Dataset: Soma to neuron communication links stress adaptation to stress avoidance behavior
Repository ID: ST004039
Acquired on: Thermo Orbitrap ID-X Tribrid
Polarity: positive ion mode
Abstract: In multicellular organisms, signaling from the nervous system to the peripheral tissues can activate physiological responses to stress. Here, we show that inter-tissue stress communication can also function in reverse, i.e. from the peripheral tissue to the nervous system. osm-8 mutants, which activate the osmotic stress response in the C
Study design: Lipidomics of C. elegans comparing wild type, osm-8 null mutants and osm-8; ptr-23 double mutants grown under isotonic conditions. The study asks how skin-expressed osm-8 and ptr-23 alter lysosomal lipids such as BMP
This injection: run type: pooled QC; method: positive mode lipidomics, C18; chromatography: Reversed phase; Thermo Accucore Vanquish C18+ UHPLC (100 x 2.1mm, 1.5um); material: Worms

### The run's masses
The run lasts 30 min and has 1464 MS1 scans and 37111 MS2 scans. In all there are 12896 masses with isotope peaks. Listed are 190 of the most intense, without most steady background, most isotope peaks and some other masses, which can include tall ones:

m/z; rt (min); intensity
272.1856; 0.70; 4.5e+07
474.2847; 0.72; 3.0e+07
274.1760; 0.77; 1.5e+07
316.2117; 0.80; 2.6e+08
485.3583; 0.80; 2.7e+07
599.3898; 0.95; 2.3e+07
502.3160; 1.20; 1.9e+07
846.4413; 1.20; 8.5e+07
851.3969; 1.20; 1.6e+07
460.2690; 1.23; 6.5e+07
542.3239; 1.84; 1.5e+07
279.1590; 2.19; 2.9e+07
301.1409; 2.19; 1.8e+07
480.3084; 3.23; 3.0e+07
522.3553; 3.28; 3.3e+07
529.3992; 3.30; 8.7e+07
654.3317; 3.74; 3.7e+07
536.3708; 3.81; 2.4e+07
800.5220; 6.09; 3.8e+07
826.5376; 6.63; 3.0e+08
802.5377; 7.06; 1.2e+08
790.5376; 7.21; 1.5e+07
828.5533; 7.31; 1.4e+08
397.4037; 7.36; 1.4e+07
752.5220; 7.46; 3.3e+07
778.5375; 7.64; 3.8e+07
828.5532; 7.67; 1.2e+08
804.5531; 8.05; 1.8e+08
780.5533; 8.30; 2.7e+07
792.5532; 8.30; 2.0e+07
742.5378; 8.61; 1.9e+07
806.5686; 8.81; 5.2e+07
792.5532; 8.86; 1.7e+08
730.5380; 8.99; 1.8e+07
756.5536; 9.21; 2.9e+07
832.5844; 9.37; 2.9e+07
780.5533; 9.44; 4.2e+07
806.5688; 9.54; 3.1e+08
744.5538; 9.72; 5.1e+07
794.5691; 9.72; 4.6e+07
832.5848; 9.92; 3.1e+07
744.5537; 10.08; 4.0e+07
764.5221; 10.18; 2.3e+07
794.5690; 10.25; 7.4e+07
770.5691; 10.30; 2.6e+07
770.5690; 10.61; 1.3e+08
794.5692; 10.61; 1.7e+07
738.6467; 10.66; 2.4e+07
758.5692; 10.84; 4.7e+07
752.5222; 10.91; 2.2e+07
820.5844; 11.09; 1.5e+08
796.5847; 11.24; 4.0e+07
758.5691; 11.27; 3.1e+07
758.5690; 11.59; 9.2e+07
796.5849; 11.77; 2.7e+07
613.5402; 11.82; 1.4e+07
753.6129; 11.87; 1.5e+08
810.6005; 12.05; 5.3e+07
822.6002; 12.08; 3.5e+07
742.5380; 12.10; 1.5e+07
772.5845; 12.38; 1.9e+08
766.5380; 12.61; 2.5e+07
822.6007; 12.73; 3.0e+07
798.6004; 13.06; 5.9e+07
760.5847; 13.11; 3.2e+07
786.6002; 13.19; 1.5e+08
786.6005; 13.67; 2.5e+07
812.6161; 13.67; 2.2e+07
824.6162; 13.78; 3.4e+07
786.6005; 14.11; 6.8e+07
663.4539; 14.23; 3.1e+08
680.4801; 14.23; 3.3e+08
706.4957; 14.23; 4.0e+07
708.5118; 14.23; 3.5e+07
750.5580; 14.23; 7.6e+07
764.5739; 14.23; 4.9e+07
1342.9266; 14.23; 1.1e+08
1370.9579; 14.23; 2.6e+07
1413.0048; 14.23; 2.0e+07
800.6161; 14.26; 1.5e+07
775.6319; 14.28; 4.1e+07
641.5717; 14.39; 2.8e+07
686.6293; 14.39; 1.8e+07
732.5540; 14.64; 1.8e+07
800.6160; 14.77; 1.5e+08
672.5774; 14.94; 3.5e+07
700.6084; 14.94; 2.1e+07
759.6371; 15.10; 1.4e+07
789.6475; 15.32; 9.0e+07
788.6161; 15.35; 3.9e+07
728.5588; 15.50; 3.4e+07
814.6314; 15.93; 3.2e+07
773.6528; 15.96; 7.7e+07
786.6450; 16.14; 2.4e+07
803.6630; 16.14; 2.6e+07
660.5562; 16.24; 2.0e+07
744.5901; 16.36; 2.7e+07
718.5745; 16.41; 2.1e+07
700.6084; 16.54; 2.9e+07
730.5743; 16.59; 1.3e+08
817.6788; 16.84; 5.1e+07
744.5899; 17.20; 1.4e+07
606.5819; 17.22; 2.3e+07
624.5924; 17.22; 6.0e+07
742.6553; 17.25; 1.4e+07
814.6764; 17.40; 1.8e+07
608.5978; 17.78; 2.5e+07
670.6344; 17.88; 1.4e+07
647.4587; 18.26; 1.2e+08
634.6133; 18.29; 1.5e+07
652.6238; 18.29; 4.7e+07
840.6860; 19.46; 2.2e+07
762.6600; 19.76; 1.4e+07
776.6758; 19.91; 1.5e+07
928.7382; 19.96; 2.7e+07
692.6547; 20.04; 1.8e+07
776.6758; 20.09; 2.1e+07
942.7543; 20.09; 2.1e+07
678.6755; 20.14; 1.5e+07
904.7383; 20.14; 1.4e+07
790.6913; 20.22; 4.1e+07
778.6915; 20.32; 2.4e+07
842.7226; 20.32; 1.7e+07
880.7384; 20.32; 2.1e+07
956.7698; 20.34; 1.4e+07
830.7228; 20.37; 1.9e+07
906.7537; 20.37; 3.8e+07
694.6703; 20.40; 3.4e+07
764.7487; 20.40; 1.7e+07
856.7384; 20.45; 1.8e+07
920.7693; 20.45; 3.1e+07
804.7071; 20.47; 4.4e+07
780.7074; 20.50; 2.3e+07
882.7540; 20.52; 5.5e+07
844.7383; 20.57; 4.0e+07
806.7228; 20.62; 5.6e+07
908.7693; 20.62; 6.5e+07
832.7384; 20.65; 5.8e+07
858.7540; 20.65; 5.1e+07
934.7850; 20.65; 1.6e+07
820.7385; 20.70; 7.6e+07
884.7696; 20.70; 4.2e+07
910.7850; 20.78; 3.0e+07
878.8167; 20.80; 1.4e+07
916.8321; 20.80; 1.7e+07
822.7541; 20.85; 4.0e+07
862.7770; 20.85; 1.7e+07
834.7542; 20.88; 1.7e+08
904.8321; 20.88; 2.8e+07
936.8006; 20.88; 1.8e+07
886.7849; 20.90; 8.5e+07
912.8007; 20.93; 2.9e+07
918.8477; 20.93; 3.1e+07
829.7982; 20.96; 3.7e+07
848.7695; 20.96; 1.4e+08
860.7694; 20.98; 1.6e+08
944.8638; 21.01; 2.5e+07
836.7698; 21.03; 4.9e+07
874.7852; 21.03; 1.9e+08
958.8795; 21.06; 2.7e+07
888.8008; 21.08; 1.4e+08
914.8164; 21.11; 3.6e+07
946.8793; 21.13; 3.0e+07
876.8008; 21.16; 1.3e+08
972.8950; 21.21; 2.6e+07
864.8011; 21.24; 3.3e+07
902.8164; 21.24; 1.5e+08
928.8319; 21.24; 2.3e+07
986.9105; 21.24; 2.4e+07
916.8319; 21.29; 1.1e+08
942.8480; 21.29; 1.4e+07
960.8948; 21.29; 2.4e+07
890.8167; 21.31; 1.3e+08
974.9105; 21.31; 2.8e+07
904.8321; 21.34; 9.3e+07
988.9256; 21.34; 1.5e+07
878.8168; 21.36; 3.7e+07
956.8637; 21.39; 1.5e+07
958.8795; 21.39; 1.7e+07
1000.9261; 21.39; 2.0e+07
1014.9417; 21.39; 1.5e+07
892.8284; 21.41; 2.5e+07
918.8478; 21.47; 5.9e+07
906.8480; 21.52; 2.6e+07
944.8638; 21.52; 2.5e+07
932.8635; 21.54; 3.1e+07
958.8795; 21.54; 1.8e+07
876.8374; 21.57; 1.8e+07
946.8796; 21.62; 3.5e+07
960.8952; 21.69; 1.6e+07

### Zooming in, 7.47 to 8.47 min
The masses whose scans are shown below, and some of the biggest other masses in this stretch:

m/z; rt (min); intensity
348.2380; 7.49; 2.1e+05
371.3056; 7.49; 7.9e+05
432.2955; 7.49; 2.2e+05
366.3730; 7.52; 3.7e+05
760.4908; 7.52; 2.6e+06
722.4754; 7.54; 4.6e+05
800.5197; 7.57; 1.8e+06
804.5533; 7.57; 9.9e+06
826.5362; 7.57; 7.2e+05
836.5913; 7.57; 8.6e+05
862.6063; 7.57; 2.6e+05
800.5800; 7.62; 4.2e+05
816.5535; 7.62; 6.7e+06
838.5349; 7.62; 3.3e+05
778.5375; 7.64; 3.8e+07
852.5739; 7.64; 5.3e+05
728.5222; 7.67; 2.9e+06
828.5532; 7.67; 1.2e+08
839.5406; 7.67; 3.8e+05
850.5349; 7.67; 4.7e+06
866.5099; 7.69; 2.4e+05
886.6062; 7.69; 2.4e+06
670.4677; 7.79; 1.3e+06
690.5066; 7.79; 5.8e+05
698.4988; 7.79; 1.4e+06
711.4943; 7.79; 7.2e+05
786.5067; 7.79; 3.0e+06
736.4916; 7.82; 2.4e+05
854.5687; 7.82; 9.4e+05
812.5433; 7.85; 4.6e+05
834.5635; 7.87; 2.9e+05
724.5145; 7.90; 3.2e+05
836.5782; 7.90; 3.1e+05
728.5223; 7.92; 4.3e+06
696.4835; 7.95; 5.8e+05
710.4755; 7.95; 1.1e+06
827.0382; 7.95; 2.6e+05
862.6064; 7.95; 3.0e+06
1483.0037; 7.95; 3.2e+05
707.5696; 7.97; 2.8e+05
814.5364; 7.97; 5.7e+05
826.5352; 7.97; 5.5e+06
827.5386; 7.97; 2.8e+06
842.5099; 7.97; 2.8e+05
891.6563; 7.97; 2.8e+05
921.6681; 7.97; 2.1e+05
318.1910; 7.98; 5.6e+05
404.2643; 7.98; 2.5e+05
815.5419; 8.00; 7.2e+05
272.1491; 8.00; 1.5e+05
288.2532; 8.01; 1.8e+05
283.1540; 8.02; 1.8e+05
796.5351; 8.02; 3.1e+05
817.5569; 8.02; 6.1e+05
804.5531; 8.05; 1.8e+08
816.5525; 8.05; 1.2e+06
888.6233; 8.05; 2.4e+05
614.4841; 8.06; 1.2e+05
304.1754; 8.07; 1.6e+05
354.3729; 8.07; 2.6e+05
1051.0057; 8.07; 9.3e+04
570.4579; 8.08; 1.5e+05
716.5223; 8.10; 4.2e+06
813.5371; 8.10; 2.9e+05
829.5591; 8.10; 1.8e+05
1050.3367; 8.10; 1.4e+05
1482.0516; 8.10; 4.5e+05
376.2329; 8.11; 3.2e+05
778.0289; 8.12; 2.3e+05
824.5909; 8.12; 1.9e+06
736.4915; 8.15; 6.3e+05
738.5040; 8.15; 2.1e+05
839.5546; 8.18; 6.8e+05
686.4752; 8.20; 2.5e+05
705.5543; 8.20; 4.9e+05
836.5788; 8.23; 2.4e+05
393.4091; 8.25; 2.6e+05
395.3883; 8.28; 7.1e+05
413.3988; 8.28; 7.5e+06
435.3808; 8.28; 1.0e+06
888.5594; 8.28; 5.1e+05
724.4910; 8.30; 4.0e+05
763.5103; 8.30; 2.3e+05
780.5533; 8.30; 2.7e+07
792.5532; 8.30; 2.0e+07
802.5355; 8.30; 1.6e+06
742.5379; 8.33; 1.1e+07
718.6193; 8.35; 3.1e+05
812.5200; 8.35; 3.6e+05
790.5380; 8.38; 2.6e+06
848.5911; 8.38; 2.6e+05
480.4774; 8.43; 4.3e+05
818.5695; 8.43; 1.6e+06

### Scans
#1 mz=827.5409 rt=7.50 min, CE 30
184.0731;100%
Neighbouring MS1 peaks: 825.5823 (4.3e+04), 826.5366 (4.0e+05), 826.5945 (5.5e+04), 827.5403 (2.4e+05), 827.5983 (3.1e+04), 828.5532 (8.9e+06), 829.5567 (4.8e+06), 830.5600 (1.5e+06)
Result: Composition C46H78NNaO8P+; not identified further. Estimated probability 0.96. Class: Glycerophospholipids. The selected precursor is its M+1 isotope peak.

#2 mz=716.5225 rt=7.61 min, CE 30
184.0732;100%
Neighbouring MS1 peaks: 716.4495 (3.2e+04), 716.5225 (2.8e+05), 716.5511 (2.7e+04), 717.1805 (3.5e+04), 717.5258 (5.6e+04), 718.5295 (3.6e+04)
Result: Composition C39H75NO8P+; not identified further. Estimated probability 0.97. Class: Glycerophospholipids.
Peak assignments: 184.0732 C5H15NO4P+

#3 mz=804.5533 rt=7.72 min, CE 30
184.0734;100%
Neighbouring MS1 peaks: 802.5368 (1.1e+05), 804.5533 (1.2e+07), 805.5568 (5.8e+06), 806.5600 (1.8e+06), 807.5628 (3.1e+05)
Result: [M+H]+ of PC 38:7, C46H78NO8P. Estimated probability 1.00.
Peak assignments: 184.0734 C5H15NO4P+

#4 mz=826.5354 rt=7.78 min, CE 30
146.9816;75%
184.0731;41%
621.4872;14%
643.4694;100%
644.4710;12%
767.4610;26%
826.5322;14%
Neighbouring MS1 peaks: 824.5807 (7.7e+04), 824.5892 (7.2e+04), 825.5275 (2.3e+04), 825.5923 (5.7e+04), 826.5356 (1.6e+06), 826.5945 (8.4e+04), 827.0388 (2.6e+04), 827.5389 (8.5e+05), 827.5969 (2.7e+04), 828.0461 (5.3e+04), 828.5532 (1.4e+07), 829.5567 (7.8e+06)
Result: C46H78NNaO8P+; most likely C46H78NO8P as [M+Na]+. No structure assigned. Estimated probability 0.99. Class: Glycerophospholipids.
Peak assignments: 146.9816 C2H5NaO4P+; 621.4872 C41H65O4+; 767.4610 C43H69NaO8P+ (C3H9N lost); 826.5322 precursor

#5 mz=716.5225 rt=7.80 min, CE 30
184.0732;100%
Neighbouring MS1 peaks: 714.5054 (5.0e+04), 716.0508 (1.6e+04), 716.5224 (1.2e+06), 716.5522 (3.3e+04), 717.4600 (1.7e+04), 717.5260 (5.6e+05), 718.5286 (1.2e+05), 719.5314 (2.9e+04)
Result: C39H75NO8P+; most likely C39H74NO8P as [M+H]+. No structure assigned. Estimated probability 0.97. Class: Glycerophospholipids.
Peak assignments: 184.0732 C5H15NO4P+

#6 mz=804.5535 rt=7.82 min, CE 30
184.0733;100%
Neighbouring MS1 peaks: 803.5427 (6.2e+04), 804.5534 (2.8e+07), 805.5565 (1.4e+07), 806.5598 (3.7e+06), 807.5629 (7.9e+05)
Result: Elutes with scan 4, and together they fit one molecule, C46H78NO8P, as [M+Na]+ there and [M+H]+ here. [M+H]+ of PC 38:7, C46H78NO8P. Estimated probability 1.00.
Peak assignments: 184.0733 C5H15NO4P+

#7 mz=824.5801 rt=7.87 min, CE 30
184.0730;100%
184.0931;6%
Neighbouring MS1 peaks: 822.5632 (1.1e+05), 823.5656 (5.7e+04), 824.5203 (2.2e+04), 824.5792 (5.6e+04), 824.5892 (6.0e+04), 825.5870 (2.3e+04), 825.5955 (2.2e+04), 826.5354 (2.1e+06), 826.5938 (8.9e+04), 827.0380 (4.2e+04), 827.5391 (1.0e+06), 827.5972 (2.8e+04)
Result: C46H83NO9P+; most likely C46H82NO9P as [M+H]+. No structure assigned. Estimated probability 0.75. Class: Glycerophospholipids. The spectrum may be mixed.
Peak assignments: 184.0730 C5H15NO4P+

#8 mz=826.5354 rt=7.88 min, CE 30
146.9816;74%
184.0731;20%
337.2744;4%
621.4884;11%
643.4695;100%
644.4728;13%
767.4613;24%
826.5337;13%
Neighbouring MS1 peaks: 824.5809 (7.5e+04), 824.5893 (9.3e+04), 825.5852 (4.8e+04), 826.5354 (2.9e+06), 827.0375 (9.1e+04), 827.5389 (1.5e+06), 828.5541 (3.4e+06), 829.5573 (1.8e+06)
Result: C46H78NNaO8P+; most likely C46H78NO8P as [M+Na]+. No structure assigned. Estimated probability 0.99. Class: Glycerophospholipids.
Peak assignments: 146.9816 C2H5NaO4P+; 621.4884 C41H65O4+; 767.4613 C43H69NaO8P+ (C3H9N lost); 826.5337 precursor

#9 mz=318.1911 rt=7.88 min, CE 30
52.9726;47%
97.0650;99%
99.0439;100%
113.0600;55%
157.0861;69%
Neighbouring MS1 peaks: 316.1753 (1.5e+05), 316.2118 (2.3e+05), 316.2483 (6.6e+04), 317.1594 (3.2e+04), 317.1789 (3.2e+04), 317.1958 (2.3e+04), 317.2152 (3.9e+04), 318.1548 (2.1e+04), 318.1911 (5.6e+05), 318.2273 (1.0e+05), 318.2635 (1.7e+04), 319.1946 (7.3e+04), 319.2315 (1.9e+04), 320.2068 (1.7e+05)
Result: Composition C15H28NO6+; not identified further. Estimated probability 0.91.
Peak assignments: 97.0650 C6H9O+; 99.0439 C5H7O2+; 113.0600 C6H9O2+; 157.0861 C8H13O3+

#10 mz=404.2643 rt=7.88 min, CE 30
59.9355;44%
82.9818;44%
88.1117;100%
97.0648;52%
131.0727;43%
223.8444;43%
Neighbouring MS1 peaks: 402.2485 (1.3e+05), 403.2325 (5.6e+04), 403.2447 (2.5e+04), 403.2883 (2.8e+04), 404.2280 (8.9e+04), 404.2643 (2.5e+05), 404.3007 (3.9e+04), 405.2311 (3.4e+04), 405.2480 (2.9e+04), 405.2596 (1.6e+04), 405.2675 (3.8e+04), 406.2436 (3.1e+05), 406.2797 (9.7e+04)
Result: Tentative composition C20H38NO7+. This scan alone may not settle the call. Estimated probability 0.89.
Peak assignments: 88.1117 C5H14N+; 97.0648 C6H9O+; 131.0727 C9H9N+•

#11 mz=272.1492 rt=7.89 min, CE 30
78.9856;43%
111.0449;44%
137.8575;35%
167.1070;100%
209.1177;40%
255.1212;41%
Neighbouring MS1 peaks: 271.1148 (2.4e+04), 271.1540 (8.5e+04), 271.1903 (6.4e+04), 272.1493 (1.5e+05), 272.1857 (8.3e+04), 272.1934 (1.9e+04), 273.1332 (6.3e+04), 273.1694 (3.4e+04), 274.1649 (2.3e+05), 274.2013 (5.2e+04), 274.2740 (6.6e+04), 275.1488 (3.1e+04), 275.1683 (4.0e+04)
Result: Tentative composition C13H22NO5+.

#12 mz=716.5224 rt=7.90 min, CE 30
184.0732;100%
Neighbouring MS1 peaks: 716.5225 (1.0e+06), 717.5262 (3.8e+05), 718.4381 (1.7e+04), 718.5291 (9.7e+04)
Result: C39H75NO8P+; most likely C39H74NO8P as [M+H]+. No structure assigned. Estimated probability 0.97. Class: Glycerophospholipids.
Peak assignments: 184.0732 C5H15NO4P+

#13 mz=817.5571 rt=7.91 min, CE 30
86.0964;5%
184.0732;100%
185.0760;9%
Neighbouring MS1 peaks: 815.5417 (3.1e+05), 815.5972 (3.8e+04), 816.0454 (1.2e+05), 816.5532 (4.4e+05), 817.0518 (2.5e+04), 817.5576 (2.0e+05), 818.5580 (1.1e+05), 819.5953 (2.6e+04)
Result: Tentative composition C47H79NO8P+.

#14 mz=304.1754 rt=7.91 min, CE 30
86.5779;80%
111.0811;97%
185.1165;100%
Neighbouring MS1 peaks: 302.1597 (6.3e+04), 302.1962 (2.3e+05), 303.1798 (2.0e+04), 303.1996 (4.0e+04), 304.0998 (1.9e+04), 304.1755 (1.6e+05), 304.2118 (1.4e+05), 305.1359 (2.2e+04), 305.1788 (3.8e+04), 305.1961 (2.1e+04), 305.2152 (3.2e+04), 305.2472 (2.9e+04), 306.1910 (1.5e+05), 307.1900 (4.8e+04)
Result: Tentative composition C14H26NO6+. This ion alone may not settle the call. Estimated probability 0.72.
Peak assignments: 111.0811 C7H11O+; 185.1165 C10H17O3+

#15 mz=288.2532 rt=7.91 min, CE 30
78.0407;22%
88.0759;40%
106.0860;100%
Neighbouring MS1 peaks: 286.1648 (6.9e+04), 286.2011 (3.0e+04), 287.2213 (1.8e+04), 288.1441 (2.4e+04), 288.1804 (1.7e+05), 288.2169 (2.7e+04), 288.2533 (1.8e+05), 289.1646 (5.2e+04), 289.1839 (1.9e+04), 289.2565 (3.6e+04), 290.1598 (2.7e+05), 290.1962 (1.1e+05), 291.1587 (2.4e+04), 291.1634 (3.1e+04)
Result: C16H34NO3+; most likely C16H33NO3 as [M+H]+. No structure assigned. Estimated probability 0.73. The spectrum may be mixed.
Structure candidates for C16H33NO3 [M+H]+, most likely first: Lauryl diethanolamide, CCCCCCCCCCCC(=O)N(CCO)CCO 0.32; other 0.68
Peak assignments: 88.0759 C4H10NO+; 106.0860 C4H12NO2+

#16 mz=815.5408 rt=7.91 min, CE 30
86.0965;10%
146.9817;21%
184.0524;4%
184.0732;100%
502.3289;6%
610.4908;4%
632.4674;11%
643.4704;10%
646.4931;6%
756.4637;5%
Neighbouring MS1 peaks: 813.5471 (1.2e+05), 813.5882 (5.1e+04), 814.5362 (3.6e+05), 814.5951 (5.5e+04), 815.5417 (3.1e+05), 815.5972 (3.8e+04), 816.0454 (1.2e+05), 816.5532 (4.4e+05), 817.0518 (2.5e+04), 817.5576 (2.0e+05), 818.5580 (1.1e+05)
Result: Likely the lipid PE 42:9 (C47H76NO8P, [M+H]+). The selected precursor is its M+1 isotope peak. Estimated probability 0.86.

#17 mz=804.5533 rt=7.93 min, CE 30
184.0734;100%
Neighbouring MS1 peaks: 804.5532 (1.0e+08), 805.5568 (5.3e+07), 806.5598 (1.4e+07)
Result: Comes out with scan 4, and together they fit one molecule, C46H78NO8P, as [M+Na]+ there and [M+H]+ here. [M+H]+ of PC 38:7, C46H78NO8P. Estimated probability 1.00.
Peak assignments: 184.0734 C5H15NO4P+

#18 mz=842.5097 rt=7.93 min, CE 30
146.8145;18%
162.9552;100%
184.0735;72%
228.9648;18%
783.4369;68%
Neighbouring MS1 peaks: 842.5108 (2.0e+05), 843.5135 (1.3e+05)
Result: Comes out with scan 4, and the two masses fit one molecule, C46H78NO8P, as [M+Na]+ there and [M+K]+ here. Likely the lipid PC 38:7 (C46H78NO8P, [M+K]+). This ion alone may not settle the call. Estimated probability 0.81.
Peak assignments: 162.9552 C2H5KO4P+; 783.4369 C43H69KO8P+ (C3H9N lost)

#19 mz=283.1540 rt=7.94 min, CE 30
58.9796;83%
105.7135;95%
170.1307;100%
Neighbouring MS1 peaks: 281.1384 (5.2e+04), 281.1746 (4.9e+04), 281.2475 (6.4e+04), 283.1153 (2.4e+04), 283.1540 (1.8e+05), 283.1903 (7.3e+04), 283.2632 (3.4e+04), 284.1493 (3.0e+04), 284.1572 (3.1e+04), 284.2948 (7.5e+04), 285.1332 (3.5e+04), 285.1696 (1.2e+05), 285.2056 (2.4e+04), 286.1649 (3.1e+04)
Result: Composition C15H23O5+; not identified further. This scan alone may not settle the call. Much of the strong signal is not assigned to this ion.

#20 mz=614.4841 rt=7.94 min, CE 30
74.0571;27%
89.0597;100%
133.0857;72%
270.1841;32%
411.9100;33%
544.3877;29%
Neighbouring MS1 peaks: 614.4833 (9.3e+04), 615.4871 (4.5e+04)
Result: Tentative composition C31H68NO10+. Estimated probability 0.56.
Peak assignments: 89.0597 C4H9O2+; 133.0857 C6H13O3+; 270.1841 C18H24NO+

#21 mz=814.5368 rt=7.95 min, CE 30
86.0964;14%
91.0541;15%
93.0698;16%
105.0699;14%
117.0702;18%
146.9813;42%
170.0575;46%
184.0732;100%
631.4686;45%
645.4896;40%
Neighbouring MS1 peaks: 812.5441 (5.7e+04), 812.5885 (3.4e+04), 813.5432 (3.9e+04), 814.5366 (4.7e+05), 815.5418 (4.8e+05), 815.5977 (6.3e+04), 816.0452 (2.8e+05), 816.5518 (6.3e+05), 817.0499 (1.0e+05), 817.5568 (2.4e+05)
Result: C47H77NO8P+; most likely C47H76NO8P as [M+H]+. No structure assigned. Estimated probability 0.98. Class: Glycerophospholipids.
Peak assignments: 86.0964 C5H12N+; 91.0541 C7H7+; 93.0698 C7H9+; 105.0699 C8H9+; 117.0702 C9H9+; 170.0575 C4H13NO4P+; 184.0732 C5H15NO4P+; 631.4686 C35H68O7P+; 645.4896 C46H63NO+•

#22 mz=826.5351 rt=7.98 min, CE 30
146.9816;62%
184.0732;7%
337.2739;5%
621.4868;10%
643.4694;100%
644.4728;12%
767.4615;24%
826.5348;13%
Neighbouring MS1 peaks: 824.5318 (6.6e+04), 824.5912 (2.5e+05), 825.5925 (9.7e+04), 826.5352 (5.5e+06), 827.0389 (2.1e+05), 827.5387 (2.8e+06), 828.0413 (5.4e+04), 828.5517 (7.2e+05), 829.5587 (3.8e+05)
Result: Appears at about the same time as scan 18, and the two masses fit one molecule, C46H78NO8P, as [M+K]+ there and [M+Na]+ here. The ion is then C46H78NNaO8P+.
Peak assignments: 146.9816 C2H5NaO4P+; 337.2739 C21H37O3+; 621.4868 C41H65O4+; 767.4615 C43H69NaO8P+ (C3H9N lost); 826.5348 precursor

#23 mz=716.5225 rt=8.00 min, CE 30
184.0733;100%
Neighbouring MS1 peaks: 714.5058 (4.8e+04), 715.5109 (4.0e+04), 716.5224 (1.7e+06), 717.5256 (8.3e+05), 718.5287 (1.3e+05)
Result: C39H75NO8P+; most likely C39H74NO8P as [M+H]+. No structure assigned. Estimated probability 0.97. Class: Glycerophospholipids.
Peak assignments: 184.0733 C5H15NO4P+

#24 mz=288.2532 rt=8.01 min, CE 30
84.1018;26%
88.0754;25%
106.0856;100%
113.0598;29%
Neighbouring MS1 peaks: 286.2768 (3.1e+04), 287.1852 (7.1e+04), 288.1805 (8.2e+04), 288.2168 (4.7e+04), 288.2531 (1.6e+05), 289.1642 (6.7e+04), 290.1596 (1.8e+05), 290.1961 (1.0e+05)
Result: C16H34NO3+; most likely C16H33NO3 as [M+H]+. No structure assigned. Estimated probability 0.92.
Structure candidates for C16H33NO3 [M+H]+, most likely first: Lauryl diethanolamide, CCCCCCCCCCCC(=O)N(CCO)CCO 0.32; other 0.68
Peak assignments: 88.0754 C4H10NO+; 106.0856 C4H12NO2+; 113.0598 C6H9O2+

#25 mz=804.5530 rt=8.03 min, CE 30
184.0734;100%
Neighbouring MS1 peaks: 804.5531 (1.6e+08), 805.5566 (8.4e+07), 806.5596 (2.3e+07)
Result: Elutes with scan 18, and together they fit one molecule, C46H78NO8P, as [M+K]+ there and [M+H]+ here. [M+H]+ of PC 38:7, C46H78NO8P. Estimated probability 1.00.
Peak assignments: 184.0734 C5H15NO4P+

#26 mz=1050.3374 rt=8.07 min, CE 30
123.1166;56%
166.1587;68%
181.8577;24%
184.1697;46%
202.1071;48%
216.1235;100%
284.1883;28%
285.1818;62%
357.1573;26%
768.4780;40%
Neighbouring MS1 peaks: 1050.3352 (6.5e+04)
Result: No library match. No confident formula. Small ions: 166.1587 C11H20N+, 123.1166 C9H15+.

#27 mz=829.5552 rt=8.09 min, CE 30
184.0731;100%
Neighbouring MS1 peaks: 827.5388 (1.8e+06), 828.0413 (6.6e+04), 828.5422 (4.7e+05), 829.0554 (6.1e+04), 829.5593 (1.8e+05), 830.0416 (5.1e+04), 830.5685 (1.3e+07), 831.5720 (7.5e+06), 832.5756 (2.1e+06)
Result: Tentative composition C46H80NNaO8P+. The selected precursor is its M+1 isotope peak. Estimated probability 0.76.

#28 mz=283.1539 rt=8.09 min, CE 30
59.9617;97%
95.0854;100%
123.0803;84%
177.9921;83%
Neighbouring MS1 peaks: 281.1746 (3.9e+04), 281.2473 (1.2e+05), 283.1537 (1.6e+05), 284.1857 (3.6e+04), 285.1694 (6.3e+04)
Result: Composition C15H23O5+; not identified further. Estimated probability 0.92.
Peak assignments: 95.0854 C7H11+; 123.0803 C8H11O+

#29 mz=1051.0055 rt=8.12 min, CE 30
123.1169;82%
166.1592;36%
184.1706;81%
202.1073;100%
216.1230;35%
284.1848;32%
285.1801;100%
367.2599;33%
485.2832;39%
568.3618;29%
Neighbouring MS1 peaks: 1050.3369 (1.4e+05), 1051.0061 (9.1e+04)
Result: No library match. No confident formula. Small ions: 166.1592 C11H20N+, 123.1169 C9H15+. The spectrum may be mixed.

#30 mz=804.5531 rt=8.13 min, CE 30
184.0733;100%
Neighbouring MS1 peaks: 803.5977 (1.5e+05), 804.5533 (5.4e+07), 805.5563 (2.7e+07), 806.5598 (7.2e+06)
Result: Elutes with scan 18, and the two masses fit one molecule, C46H78NO8P, as [M+K]+ there and [M+H]+ here. [M+H]+ of PC 38:7, C46H78NO8P. Estimated probability 1.00.
Peak assignments: 184.0733 C5H15NO4P+

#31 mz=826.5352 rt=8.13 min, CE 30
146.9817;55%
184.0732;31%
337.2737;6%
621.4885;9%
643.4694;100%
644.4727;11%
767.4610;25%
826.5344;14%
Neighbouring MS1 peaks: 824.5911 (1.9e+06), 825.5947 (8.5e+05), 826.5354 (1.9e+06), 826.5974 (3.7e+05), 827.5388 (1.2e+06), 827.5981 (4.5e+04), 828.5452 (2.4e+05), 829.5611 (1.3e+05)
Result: Appears at about the same time as scan 18, and together they fit one molecule, C46H78NO8P, as [M+K]+ there and [M+Na]+ here. So this ion is probably C46H78NNaO8P+.
Peak assignments: 146.9817 C2H5NaO4P+; 337.2737 C21H37O3+; 767.4610 C43H69NaO8P+ (C3H9N lost); 826.5344 precursor

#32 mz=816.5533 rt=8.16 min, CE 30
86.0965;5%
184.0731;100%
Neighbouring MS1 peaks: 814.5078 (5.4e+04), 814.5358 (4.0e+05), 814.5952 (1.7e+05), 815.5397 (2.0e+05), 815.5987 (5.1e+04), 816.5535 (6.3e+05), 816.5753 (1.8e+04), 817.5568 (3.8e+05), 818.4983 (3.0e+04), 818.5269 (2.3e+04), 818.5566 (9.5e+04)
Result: Tentative composition C47H79NO8P+.
Peak assignments: 86.0965 C5H12N+; 184.0731 C5H15NO4P+

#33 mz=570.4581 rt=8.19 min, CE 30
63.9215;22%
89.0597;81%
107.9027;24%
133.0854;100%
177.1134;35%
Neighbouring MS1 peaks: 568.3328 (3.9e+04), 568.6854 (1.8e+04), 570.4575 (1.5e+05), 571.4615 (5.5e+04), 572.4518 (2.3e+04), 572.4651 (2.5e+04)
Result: C29H64NO9+; most likely C29H60O9 as [M+NH4]+. No structure assigned. Estimated probability 0.86. Class: Organooxygen compounds. This scan alone may not settle the call.
Structure candidates for C29H60O9 [M+NH4]+, most likely first: CCCCCCCCCCCCCOCCOCCOCCOCCOCCOCCOCCOCCO 0.29; CC(C)CCCCCCCCCCOCCOCCOCCOCCOCCOCCOCCOCCO 0.04; CCCCCCCCCCCCOCC(C)OCCOCCOCCOCCOCCOCCOCCO 0.03; other 0.64
Peak assignments: 89.0597 C4H9O2+; 133.0854 C6H13O3+

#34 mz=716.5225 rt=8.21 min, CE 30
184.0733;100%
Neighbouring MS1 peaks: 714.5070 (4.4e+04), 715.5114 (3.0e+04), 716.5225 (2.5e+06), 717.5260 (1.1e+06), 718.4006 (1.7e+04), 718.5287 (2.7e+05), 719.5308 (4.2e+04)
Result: C39H75NO8P+; most likely C39H74NO8P as [M+H]+. No structure assigned. Estimated probability 0.97. Class: Glycerophospholipids.
Peak assignments: 184.0733 C5H15NO4P+

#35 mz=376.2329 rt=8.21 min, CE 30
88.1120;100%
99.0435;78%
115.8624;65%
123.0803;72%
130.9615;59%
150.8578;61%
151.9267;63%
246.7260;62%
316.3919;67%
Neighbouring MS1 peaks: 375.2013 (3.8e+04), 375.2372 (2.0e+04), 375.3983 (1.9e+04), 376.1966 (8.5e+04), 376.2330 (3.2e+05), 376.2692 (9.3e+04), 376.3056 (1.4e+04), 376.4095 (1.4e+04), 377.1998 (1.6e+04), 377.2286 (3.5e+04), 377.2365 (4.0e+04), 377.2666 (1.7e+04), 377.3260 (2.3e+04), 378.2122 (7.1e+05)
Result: Tentative composition C18H34NO7+. This scan alone may not settle the call. Much of the strong signal is not assigned to this ion.

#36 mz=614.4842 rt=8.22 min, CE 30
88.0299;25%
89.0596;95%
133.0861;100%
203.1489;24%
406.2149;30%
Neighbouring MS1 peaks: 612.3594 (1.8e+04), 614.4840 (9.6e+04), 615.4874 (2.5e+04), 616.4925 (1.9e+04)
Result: Tentative composition C31H68NO10+. Estimated probability 0.62.
Structure candidates for C31H64O10 [M+NH4]+, most likely first: CCCCCCCCCCCCCOCCOCCOCCOCCOCCOCCOCCOCCOCCO 0.18; other 0.82
Peak assignments: 88.0299 C7H4+•; 89.0596 C4H9O2+; 133.0861 C6H13O3+

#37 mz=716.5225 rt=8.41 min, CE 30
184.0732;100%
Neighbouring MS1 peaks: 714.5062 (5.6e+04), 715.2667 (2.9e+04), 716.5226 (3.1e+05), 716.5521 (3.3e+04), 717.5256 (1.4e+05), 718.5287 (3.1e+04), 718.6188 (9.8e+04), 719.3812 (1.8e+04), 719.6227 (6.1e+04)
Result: Composition C39H75NO8P+; not identified further. Estimated probability 0.97. Class: Glycerophospholipids.
Peak assignments: 184.0732 C5H15NO4P+

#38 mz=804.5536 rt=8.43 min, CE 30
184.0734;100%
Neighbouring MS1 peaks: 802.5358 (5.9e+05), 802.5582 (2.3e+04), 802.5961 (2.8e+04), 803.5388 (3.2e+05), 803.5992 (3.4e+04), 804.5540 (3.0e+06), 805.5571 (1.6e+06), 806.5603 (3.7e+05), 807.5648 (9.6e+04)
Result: This mass peaks at the same time as that of scan 18, and the two masses fit one molecule, C46H78NO8P, as [M+K]+ there and [M+H]+ here. [M+H]+ of PC 38:7, C46H78NO8P. Estimated probability 1.00.
Peak assignments: 184.0734 C5H15NO4P+

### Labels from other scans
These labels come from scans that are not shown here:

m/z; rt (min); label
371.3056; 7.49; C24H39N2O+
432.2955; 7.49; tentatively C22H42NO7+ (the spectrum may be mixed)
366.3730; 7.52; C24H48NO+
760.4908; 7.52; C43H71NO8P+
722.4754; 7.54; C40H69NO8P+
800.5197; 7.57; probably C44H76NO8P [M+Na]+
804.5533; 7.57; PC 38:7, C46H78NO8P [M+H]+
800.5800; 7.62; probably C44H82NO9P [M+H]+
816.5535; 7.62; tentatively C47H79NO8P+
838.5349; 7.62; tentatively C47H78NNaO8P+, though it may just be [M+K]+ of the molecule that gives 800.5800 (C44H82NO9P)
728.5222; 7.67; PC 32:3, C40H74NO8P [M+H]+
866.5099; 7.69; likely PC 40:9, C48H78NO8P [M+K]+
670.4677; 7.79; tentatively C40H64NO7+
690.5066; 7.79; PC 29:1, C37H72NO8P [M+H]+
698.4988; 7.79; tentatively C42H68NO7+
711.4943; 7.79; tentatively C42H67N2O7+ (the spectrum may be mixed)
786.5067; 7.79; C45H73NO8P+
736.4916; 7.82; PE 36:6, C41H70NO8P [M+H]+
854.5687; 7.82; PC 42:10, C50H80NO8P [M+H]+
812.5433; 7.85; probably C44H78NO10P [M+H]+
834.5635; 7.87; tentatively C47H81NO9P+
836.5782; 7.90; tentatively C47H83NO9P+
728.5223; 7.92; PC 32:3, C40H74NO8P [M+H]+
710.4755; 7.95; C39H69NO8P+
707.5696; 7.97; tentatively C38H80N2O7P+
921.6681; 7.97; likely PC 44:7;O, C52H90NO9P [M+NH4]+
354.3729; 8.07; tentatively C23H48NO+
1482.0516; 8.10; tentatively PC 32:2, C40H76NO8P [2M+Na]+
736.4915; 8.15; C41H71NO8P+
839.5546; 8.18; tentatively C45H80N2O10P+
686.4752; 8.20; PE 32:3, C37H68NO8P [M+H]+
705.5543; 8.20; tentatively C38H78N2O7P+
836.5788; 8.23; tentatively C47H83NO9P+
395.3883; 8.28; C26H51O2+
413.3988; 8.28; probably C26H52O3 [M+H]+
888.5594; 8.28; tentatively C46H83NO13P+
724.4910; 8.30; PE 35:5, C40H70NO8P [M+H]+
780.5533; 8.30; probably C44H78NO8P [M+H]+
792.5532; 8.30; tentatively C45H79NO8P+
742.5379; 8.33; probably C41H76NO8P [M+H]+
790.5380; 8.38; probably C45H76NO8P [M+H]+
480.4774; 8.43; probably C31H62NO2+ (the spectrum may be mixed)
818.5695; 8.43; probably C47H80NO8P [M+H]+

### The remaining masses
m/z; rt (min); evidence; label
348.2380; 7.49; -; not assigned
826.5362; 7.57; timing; probably [M+Na]+ of the molecule that gives 804.5533 (PC 38:7)
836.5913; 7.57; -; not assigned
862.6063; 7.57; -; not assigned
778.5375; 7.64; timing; probably [M+H]+ of the molecule that gives 800.5197 (C44H76NO8P)
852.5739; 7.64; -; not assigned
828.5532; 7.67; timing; probably [M+H]+ of the molecule that gives 866.5099 (likely PC 40:9)
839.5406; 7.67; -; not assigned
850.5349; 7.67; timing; probably [M+Na]+ of the molecule that gives 866.5099 (likely PC 40:9)
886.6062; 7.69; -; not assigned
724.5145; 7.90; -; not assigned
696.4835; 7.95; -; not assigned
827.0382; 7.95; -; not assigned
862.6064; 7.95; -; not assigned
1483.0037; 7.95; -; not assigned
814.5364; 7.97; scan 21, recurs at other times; probably C47H76NO8P [M+H]+ (perhaps background, or a peak's tail)
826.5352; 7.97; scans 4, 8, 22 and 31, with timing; probably [M+Na]+ of the molecule that gives 842.5099 (likely PC 38:7)
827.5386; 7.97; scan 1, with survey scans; probably an isotope peak of 826.5352
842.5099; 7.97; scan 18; likely PC 38:7, C46H78NO8P [M+K]+
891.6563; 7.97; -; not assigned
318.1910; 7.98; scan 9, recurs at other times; C15H28NO6+ (perhaps background, or a peak's tail)
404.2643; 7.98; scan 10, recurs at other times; tentatively C20H38NO7+ (perhaps background, or a peak's tail)
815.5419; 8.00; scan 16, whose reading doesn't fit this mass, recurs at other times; not assigned (perhaps background, or a peak's tail)
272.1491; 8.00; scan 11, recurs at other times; tentatively C13H22NO5+ (perhaps background, or a peak's tail)
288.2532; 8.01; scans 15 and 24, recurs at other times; probably C16H33NO3 [M+H]+ (the spectrum may be mixed) (perhaps background, or a peak's tail)
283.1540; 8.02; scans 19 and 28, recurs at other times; probably C15H23O5+ (the spectrum may be mixed) (perhaps background, or a peak's tail)
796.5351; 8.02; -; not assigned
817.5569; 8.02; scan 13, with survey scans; probably an isotope peak of 816.5525
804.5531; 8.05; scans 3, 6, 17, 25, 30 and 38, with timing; probably [M+H]+ of the molecule that gives 842.5099 (likely PC 38:7)
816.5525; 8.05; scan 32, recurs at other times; tentatively C47H79NO8P+ (perhaps background, or a peak's tail)
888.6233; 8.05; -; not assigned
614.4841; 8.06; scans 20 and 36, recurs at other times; tentatively C31H68NO10+ (perhaps background, or a peak's tail)
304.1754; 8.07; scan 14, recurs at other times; tentatively C14H26NO6+ (perhaps background, or a peak's tail)
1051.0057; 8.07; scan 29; not assigned
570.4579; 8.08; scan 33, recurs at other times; probably C29H60O9 [M+NH4]+ (perhaps background, or a peak's tail)
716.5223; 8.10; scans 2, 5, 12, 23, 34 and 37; probably C39H74NO8P [M+H]+
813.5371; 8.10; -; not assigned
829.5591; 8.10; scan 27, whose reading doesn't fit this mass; not assigned
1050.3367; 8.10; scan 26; not assigned
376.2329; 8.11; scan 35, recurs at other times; tentatively C18H34NO7+ (the spectrum may be mixed) (perhaps background, or a peak's tail)
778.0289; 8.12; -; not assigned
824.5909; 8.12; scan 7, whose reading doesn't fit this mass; not assigned
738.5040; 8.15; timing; probably [M+Na]+ of the molecule that gives 716.5223 (C39H74NO8P)
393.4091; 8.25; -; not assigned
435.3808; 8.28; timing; probably [M+Na]+ of the molecule that gives 413.3988 (C26H52O3)
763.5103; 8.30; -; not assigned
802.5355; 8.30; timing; probably [M+Na]+ of the molecule that gives 780.5533 (C44H78NO8P)
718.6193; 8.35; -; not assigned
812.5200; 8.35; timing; probably [M+Na]+ of the molecule that gives 790.5380 (C45H76NO8P)
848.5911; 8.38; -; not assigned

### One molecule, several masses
- At 7.57 min, 2 masses probably come from one molecule, PC 38:7 (C46H78NO8P): 804.5533 [M+H]+ and 826.5362 [M+Na]+.
- At 7.57 min, 2 masses probably come from one molecule, C44H76NO8P: 800.5197 [M+Na]+ and 778.5375 [M+H]+.
- At 7.69 min, 3 masses probably come from one molecule, likely PC 40:9 (C48H78NO8P): 866.5099 [M+K]+, 828.5532 [M+H]+ and 850.5349 [M+Na]+.
- At 7.97 min, 3 masses probably come from one molecule, likely PC 38:7 (C46H78NO8P): 842.5099 [M+K]+, 804.5531 [M+H]+ and 826.5352 [M+Na]+.
- At 8.10 min, 2 masses probably come from one molecule, C39H74NO8P: 716.5223 [M+H]+ and 738.5040 [M+Na]+.
- At 8.28 min, 2 masses probably come from one molecule, C26H52O3: 413.3988 [M+H]+ and 435.3808 [M+Na]+.
- At 8.30 min, 2 masses probably come from one molecule, C44H78NO8P: 780.5533 [M+H]+ and 802.5355 [M+Na]+.
- At 8.38 min, 2 masses probably come from one molecule, C45H76NO8P: 790.5380 [M+H]+ and 812.5200 [M+Na]+.